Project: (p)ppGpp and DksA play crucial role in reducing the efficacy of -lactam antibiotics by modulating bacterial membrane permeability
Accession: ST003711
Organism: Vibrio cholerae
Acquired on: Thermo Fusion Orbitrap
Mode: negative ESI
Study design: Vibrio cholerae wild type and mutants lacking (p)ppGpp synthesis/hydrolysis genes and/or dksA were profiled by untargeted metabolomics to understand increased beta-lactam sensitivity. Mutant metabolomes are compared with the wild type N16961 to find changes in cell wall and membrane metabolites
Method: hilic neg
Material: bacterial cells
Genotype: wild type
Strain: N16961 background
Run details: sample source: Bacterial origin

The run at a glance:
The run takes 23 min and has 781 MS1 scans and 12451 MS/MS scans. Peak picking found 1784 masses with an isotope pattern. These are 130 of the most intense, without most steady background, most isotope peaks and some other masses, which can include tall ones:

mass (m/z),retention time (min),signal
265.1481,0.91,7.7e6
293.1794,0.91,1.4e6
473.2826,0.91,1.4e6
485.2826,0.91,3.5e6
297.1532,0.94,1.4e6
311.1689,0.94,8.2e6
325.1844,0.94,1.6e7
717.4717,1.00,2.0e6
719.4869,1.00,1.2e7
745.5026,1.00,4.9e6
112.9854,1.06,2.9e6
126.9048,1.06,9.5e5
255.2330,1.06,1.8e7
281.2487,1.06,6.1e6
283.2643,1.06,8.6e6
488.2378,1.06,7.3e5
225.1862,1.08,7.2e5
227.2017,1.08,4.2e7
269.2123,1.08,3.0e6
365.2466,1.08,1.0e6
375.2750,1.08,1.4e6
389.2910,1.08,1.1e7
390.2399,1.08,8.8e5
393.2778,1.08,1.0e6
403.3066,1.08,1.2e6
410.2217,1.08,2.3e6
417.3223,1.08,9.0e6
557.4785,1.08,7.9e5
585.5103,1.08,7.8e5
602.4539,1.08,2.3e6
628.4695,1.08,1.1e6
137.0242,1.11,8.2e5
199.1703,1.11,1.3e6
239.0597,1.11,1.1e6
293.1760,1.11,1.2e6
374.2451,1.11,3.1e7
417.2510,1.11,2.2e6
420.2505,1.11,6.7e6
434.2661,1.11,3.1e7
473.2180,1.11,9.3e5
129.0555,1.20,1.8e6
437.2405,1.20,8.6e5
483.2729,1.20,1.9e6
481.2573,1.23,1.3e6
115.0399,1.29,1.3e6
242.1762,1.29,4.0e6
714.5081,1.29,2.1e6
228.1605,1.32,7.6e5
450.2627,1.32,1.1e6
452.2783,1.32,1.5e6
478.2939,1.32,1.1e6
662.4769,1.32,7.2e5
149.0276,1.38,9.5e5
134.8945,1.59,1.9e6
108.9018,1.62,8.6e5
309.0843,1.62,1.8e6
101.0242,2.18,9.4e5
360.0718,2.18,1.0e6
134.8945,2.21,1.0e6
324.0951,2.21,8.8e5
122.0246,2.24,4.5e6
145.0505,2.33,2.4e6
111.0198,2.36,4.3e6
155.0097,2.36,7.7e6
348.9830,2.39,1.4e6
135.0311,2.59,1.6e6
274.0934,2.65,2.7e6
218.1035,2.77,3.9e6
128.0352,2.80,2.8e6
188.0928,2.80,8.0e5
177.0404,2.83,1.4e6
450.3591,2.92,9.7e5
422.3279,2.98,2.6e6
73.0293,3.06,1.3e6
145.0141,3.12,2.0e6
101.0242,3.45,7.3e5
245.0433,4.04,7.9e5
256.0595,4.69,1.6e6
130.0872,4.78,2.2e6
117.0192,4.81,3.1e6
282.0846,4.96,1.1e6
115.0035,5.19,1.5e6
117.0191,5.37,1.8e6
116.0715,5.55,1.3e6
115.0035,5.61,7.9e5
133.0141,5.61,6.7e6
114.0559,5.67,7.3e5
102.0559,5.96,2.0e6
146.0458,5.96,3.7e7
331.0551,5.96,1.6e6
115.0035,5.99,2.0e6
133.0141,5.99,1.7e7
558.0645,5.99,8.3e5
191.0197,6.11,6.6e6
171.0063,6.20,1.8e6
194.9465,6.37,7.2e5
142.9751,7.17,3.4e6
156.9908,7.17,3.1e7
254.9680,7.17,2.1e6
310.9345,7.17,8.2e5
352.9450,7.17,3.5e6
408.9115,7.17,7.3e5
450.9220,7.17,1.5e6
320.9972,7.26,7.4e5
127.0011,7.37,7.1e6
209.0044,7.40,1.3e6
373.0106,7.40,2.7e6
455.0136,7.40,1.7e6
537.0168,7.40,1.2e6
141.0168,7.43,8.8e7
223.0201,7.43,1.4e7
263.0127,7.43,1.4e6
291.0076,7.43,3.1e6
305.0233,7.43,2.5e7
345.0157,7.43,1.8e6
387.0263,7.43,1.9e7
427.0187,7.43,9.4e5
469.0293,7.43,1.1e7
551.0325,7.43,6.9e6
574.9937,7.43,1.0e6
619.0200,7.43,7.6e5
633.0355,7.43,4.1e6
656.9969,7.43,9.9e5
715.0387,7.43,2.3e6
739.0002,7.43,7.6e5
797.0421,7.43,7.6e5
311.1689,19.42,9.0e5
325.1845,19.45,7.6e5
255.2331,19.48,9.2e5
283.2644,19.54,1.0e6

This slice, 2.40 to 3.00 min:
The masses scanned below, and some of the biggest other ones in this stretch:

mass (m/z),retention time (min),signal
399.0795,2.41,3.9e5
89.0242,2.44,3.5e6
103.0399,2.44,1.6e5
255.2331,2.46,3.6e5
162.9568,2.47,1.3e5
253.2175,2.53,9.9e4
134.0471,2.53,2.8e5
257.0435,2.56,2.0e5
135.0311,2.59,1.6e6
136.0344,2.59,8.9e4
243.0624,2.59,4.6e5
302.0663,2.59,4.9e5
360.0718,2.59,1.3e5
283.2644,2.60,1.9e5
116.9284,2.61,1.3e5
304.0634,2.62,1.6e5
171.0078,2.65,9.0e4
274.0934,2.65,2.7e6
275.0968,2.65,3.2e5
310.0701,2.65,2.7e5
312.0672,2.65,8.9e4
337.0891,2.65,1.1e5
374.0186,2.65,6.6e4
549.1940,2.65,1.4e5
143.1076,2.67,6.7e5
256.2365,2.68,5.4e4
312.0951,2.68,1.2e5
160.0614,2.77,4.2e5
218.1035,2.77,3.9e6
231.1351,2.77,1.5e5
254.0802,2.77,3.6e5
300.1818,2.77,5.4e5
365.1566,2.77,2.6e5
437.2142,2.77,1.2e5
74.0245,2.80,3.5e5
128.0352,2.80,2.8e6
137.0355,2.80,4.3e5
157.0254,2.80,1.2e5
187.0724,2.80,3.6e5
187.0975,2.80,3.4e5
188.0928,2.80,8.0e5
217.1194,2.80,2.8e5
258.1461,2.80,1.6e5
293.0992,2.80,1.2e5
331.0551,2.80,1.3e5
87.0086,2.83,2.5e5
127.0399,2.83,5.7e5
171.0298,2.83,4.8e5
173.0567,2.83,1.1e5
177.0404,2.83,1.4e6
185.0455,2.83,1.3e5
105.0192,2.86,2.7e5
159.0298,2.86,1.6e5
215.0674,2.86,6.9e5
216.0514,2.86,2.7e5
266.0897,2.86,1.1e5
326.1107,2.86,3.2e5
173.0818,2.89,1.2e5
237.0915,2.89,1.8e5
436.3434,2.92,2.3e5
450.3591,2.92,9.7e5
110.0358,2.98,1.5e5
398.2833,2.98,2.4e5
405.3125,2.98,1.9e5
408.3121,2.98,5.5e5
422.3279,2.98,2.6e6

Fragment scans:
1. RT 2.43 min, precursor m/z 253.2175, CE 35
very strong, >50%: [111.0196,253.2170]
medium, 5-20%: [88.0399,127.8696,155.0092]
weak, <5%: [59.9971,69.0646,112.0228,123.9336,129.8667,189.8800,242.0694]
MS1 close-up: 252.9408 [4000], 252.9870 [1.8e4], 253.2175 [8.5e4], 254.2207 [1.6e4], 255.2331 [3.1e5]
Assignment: Ion formula C16H29O2-; adduct and structure open. Some main peaks are unassigned, so the spectrum may be mixed.

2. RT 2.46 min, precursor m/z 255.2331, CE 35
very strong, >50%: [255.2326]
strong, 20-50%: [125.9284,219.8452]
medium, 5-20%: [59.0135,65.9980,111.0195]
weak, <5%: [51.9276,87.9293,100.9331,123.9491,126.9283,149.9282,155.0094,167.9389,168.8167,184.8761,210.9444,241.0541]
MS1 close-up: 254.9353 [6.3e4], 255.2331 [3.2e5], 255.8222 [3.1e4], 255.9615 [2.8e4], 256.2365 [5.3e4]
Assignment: Likely formula C16H32O2 ([M-H]-, ion C16H31O2-).

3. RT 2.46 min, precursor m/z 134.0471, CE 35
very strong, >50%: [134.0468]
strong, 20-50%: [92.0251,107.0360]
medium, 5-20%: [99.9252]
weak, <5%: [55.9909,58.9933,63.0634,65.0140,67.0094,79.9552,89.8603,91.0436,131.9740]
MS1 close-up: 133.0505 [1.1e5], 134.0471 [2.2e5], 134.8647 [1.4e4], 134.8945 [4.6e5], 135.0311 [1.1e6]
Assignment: Likely formula C5H5N5 ([M-H]-, ion C5H4N5-). A better scan would help confirm this. Estimated probability 0.92.
Assigned peaks:
  m/z 134.0468 C5H4N5- precursor
  m/z 107.0360 C4H3N4- loss of HCN
  m/z 92.0251 C4H2N3- loss of CH2N2
  m/z 65.0140 C3HN2- loss of C2H3N3
Structure candidates for C5H5N5 [M-H]-, most likely first:
  0.29 Adenine, Nc1nc[nH]c2ncnc1-2
  0.71 not listed

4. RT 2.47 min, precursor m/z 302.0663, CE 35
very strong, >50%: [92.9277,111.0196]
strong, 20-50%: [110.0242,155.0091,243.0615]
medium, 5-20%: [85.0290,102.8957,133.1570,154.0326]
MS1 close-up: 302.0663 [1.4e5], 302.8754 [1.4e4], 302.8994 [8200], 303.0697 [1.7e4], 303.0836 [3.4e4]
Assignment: Reads as inorganic or metal-containing ion. A better scan would help confirm this. Estimated probability 0.78.

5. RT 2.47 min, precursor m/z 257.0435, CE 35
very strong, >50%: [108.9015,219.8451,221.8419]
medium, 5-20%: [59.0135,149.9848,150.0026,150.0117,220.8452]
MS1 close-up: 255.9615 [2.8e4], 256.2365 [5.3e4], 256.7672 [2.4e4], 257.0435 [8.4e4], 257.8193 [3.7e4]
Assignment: Reads as inorganic or metal-containing ion. Estimated probability 0.80.

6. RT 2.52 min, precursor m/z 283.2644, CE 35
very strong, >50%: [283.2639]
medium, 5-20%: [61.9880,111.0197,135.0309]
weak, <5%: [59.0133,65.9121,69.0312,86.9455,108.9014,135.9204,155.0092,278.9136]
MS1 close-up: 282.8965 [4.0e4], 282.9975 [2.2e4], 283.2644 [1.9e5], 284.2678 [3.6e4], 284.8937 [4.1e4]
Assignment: Ion formula C18H35O2-; adduct and structure open.

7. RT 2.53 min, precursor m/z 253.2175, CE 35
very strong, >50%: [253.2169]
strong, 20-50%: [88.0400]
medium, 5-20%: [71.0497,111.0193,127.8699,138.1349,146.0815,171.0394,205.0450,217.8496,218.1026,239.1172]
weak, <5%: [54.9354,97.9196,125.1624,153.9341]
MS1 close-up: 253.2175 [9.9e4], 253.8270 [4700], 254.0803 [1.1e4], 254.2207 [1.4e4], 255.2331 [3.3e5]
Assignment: Ion formula C16H29O2-; adduct and structure open. A better scan would help confirm this.

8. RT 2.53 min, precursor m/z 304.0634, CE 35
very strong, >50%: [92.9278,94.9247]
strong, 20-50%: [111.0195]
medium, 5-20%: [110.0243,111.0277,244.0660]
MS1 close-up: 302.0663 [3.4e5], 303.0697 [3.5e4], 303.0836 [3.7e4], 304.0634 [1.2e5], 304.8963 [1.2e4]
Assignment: Reads as inorganic or metal-containing ion. Estimated probability 0.80.

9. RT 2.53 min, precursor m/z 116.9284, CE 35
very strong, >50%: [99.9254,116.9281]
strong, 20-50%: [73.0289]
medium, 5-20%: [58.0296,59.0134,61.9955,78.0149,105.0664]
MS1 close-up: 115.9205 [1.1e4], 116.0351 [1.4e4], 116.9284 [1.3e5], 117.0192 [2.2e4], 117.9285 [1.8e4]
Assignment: Formula: undetermined. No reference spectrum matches.

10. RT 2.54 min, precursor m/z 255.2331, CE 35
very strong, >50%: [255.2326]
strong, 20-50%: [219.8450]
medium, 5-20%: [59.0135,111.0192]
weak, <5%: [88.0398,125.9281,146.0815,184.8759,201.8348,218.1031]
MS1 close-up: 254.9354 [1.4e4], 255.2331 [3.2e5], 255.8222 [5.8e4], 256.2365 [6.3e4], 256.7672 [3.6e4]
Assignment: Likely formula C16H32O2 ([M-H]-, ion C16H31O2-).

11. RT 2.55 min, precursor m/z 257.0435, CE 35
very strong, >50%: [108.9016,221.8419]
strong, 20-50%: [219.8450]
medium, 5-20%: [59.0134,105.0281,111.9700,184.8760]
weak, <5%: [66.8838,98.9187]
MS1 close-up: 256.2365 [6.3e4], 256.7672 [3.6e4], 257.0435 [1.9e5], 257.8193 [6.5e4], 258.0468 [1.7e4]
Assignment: Reads as inorganic or metal-containing ion. Estimated probability 0.80.

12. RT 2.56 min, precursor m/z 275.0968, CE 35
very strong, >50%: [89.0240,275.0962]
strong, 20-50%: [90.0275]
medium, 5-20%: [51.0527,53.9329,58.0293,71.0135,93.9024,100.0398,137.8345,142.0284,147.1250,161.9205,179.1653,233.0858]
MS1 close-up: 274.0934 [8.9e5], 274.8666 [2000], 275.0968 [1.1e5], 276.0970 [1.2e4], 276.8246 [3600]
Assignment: Likely formula C11H17NO7 ([M-H]-, ion C11H16NO7-). The selected precursor is its M+1 isotope peak. Estimated probability 0.92.

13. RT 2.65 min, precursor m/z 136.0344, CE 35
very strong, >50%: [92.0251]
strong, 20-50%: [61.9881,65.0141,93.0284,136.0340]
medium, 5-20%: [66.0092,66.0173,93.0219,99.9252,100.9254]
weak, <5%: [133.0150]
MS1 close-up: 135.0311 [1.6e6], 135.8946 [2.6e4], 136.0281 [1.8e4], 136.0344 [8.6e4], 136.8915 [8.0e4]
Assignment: Ion formula C5H3N4O-; adduct and structure open. Estimated probability 0.98. Class: Imidazopyrimidines. The selected precursor is its M+1 isotope peak.

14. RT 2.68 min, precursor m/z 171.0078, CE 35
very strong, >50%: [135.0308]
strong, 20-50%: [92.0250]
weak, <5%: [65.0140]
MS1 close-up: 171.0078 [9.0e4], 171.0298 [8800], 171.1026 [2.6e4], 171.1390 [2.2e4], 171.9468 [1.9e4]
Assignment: Ion formula C5H4ClN4O-; adduct and structure open. Estimated probability 1.00.
Assigned peaks:
  m/z 135.0308 C5H3N4O- loss of HCl
  m/z 92.0250 C4H2N3- loss of CH2ClNO
  m/z 65.0140 C3HN2- loss of C2H3ClN2O

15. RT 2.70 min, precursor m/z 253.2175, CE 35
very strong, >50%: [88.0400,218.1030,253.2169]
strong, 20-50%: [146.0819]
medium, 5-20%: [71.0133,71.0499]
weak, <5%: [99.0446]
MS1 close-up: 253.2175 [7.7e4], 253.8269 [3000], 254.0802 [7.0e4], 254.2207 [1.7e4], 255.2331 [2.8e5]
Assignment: Ion formula C16H29O2-; adduct and structure open. Some main peaks are unassigned, so the spectrum may be mixed.

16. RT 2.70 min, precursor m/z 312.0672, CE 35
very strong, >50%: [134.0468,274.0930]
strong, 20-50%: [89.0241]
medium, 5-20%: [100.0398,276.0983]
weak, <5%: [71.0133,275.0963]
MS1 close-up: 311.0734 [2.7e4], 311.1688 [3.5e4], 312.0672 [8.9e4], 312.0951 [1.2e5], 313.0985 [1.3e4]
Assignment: Likely formula C11H17NO7 ([M+Cl]-, ion C11H17ClNO7-). The selected precursor is its M+2 isotope peak. Estimated probability 0.84. The spectrum may be mixed.

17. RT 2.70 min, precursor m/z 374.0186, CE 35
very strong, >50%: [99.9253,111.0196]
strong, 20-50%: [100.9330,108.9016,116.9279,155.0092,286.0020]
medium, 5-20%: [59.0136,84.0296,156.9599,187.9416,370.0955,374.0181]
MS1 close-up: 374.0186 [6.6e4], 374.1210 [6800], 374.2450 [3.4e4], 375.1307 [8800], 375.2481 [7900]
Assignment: Reads as inorganic or metal-containing ion. A better scan would help confirm this. Estimated probability 0.78.

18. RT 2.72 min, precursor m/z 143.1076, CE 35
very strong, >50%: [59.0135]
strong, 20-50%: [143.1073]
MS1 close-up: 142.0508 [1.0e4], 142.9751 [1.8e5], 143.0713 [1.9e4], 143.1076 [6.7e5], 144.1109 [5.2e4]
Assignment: Likely formula C8H16O2 ([M-H]-, ion C8H15O2-). A better scan would help confirm this. Estimated probability 0.80.
Assigned peaks:
  m/z 143.1073 C8H15O2- precursor
  m/z 59.0135 C2H3O2- loss of C6H12
Structure candidates for C8H16O2 [M-H]-, most likely first:
  0.22 Hexyl acetate, CCCCCCOC(C)=O
  0.78 not listed

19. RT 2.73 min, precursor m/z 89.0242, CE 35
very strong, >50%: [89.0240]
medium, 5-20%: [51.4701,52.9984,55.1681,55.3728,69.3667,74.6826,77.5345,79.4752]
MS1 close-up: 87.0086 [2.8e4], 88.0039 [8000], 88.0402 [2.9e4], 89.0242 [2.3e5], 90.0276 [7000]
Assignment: Ion formula C3H5O3-; adduct and structure open. A better scan would help confirm this.

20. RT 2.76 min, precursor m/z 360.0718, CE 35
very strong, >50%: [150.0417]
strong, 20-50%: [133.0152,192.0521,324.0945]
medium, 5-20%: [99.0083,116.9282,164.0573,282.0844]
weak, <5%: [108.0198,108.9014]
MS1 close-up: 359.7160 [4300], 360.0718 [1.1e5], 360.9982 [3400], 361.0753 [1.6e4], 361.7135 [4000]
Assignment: Likely formula C12H15N5O6 ([M+Cl]-, ion C12H15ClN5O6-). Estimated probability 0.97. Class: Purine nucleosides.
Assigned peaks:
  m/z 324.0945 C12H14N5O6- loss of HCl
  m/z 282.0844 C10H12N5O5- loss of C2H3ClO
  m/z 192.0521 C7H6N5O2- loss of C5H9ClO4
  m/z 164.0573 C6H6N5O- loss of C6H9ClO5
  m/z 150.0417 C5H4N5O-
  m/z 108.0198 C4H2N3O-
  m/z 99.0083 C4H3O3-
Structure candidates for C12H15N5O6 [M+Cl]-, most likely first:
  0.18 CC(=O)OCC1OC(n2cnc3c(=O)[nH]c(N)nc32)C(O)C1O
  0.06 CC(=O)Nc1nc2c(ncn2C2OC(CO)C(O)C2O)c(=O)[nH]1
  0.76 not listed

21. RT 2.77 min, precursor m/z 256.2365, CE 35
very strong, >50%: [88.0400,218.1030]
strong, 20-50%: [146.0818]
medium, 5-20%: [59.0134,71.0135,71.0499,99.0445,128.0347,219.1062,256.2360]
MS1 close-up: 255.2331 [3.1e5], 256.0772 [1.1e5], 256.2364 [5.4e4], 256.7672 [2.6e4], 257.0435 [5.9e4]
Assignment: Ion formula C16H31O2-; adduct and structure open. The selected precursor is its M+1 isotope peak. The spectrum may be mixed.

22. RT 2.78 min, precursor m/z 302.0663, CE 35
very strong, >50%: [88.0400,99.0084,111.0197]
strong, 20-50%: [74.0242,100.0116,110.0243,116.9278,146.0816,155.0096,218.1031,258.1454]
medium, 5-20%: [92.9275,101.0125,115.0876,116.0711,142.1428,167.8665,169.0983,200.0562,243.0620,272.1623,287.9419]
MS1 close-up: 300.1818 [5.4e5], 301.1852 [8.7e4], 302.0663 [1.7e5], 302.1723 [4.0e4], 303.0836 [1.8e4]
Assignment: Tentatively Adenosine, Nc1ncnc2c1ncn2C1OC(CO)C(O)C1O (C10H13N5O4, [M+Cl]-). A better scan would help confirm this. Estimated probability 0.51.
Assigned peaks:
  m/z 169.0983 C8H13N2O2- loss of C2ClN3O2
  m/z 155.0096 C5H3N2O4- loss of C5H10ClN3
  m/z 146.0816 C6H12NO3- loss of C4HClN4O
  m/z 116.0711 C5H10NO2- loss of C5H3ClN4O2
  m/z 115.0876 C5H11N2O- loss of C5H2ClN3O3
  m/z 111.0197 C4H3N2O2- loss of C6H10ClN3O2
  m/z 110.0243 C5H4NO2- loss of C5H9ClN4O2
  m/z 99.0084 C4H3O3-
  m/z 88.0400 C3H6NO2-
  m/z 74.0242 C2H4NO2-
Structure candidates for C10H13N5O4 [M+Cl]-, most likely first:
  0.51 Adenosine, Nc1ncnc2c1ncn2C1OC(CO)C(O)C1O
  0.03 Nc1nncc2c1ncn2C1OC(CO)C(O)C1O
  0.46 not listed

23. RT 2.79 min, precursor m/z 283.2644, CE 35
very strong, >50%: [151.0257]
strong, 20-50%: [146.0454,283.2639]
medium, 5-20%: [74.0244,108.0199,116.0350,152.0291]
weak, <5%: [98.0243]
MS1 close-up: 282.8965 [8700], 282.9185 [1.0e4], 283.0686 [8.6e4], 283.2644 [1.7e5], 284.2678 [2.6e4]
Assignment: Ion formula probably C18H35O2-. Some main peaks are unassigned, so the spectrum may be mixed.

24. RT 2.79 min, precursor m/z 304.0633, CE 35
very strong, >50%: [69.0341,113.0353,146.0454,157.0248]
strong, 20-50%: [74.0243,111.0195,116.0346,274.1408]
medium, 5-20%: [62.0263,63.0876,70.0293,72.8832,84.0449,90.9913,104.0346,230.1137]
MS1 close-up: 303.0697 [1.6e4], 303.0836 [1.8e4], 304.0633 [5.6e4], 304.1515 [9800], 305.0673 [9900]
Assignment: [M+Cl]- of C10H13N5O4; a weak lead is Adenosine, Nc1ncnc2c1ncn2C1OC(CO)C(O)C1O or something close to it. The selected precursor is its M+2 isotope peak. Estimated probability 0.53.

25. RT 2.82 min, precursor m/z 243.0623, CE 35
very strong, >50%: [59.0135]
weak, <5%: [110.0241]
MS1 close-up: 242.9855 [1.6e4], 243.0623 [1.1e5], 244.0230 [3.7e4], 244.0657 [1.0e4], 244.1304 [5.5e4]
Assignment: Likely formula C9H12N2O6 ([M-H]-, ion C9H11N2O6-). Estimated probability 0.95.
Assigned peaks:
  m/z 110.0241 C5H4NO2- loss of C4H7NO4
  m/z 59.0135 C2H3O2- loss of C7H8N2O4
Structure candidates for C9H12N2O6 [M-H]-, most likely first:
  0.34 Pseudouridine, O=c1[nH]cc(C2OC(CO)C(O)C2O)c(=O)[nH]1
  0.04 O=c1cc(C2OC(CO)C(O)C2O)[nH]c(=O)[nH]1
  0.62 not listed

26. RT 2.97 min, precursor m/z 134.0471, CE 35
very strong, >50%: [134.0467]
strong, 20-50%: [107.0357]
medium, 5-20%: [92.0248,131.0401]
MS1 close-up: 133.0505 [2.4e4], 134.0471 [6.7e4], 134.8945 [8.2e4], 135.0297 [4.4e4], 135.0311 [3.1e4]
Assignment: Likely formula C5H5N5 ([M-H]-, ion C5H4N5-). Estimated probability 0.96.
Assigned peaks:
  m/z 134.0467 C5H4N5- precursor
  m/z 107.0357 C4H3N4- loss of HCN
  m/z 92.0248 C4H2N3- loss of CH2N2
Structure candidates for C5H5N5 [M-H]-, most likely first:
  0.32 Adenine, Nc1nc[nH]c2ncnc1-2
  0.05 1H-Pyrazolo[3,4-d]pyrimidin-4-amine, Nc1ncnc2[nH]ncc12
  0.63 not listed

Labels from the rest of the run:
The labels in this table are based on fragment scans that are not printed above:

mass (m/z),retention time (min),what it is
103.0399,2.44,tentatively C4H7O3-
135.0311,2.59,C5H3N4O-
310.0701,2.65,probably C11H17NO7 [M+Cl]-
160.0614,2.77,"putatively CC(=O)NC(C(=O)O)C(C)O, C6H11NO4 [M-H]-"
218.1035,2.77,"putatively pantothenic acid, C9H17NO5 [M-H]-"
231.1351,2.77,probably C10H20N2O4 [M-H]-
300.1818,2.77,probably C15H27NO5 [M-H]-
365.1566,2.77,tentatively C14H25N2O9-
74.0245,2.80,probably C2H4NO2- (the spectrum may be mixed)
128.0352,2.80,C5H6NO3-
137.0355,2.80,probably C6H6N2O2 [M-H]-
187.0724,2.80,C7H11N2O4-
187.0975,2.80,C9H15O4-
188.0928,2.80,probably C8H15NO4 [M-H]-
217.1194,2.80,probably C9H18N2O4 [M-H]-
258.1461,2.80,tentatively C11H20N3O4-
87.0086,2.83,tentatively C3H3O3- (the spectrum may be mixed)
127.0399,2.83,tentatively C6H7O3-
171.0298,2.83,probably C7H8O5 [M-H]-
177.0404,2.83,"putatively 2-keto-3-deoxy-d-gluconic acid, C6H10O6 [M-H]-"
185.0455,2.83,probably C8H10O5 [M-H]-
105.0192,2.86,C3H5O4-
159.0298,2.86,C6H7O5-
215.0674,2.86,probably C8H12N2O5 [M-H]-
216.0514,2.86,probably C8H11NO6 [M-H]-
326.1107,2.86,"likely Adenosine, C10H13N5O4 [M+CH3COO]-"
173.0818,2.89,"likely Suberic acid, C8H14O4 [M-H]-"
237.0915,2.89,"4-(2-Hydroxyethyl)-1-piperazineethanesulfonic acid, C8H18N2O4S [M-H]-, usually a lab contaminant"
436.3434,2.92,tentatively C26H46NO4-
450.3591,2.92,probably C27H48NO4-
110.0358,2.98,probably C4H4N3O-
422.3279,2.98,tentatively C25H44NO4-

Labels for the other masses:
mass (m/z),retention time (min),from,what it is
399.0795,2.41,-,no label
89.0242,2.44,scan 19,probably C3H5O3-
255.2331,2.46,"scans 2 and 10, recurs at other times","probably C16H32O2 [M-H]- (perhaps background, or a peak's tail)"
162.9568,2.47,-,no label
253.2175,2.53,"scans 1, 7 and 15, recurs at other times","probably C16H29O2- (the spectrum may be mixed) (perhaps background, or a peak's tail)"
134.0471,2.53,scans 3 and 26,probably C5H5N5 [M-H]-
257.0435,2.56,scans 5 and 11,probably an inorganic or metal-containing ion
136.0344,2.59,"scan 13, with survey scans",probably an isotope peak of 135.0311
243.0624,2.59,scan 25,probably C9H12N2O6 [M-H]-
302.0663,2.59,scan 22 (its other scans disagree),"tentatively Adenosine, C10H13N5O4 [M+Cl]-"
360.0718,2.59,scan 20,probably C12H15N5O6 [M+Cl]-
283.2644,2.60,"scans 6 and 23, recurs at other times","probably C18H35O2- (perhaps background, or a peak's tail)"
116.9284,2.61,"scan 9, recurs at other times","no label (perhaps background, or a peak's tail)"
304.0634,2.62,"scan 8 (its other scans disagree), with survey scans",probably an isotope peak of 302.0663
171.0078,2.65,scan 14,C5H4ClN4O-
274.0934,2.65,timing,probably [M-H]- of the molecule that gives 310.0701 (C11H17NO7)
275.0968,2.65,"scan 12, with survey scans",probably an isotope peak of 274.0934
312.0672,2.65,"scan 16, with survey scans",probably an isotope peak of 310.0701
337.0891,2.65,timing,probably [M+NO3]- of the molecule that gives 310.0701 (C11H17NO7)
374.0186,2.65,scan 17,probably an inorganic or metal-containing ion
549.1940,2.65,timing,probably [2M-H]- of the molecule that gives 310.0701 (C11H17NO7)
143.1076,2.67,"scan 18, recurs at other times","probably C8H16O2 [M-H]- (perhaps background, or a peak's tail)"
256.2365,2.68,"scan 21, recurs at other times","perhaps an isotope peak of C16H31O2- (perhaps background, or a peak's tail)"
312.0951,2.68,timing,probably [M+HCOO]- of the molecule that gives 302.0663 (tentatively Adenosine)
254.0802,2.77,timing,probably [M+Cl]- of the molecule that gives 218.1035 (putatively pantothenic acid)
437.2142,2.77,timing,probably [2M-H]- of the molecule that gives 218.1035 (putatively pantothenic acid)
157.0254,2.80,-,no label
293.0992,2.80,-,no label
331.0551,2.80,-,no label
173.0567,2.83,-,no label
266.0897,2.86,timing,probably [M-H]- of the molecule that gives 326.1107 (likely Adenosine)
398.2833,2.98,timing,probably [M+Cl]- of the molecule that gives 422.3279 (tentatively C23H41NO2)
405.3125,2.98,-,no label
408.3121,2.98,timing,probably [M+HCOO]- of the molecule that gives 422.3279 (tentatively C23H41NO2)

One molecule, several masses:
- At 2.59 min, 2 masses probably come from one molecule, tentatively Adenosine (C10H13N5O4): 302.0663 [M+Cl]- and 312.0951 [M+HCOO]-.
- At 2.65 min, 4 masses probably come from one molecule, C11H17NO7: 310.0701 [M+Cl]-, 274.0934 [M-H]-, 337.0891 [M+NO3]- and 549.1940 [2M-H]-.
- At 2.77 min, 3 masses probably come from one molecule, putatively pantothenic acid (C9H17NO5): 218.1035 [M-H]-, 254.0802 [M+Cl]- and 437.2142 [2M-H]-.
- At 2.86 min, 2 masses probably come from one molecule, likely Adenosine (C10H13N5O4): 326.1107 [M+CH3COO]- and 266.0897 [M-H]-.
- At 2.98 min, 3 masses probably come from one molecule, C23H41NO2: 422.3279 [M+CH3COO]-, 408.3121 [M+HCOO]- and 398.2833 [M+Cl]-.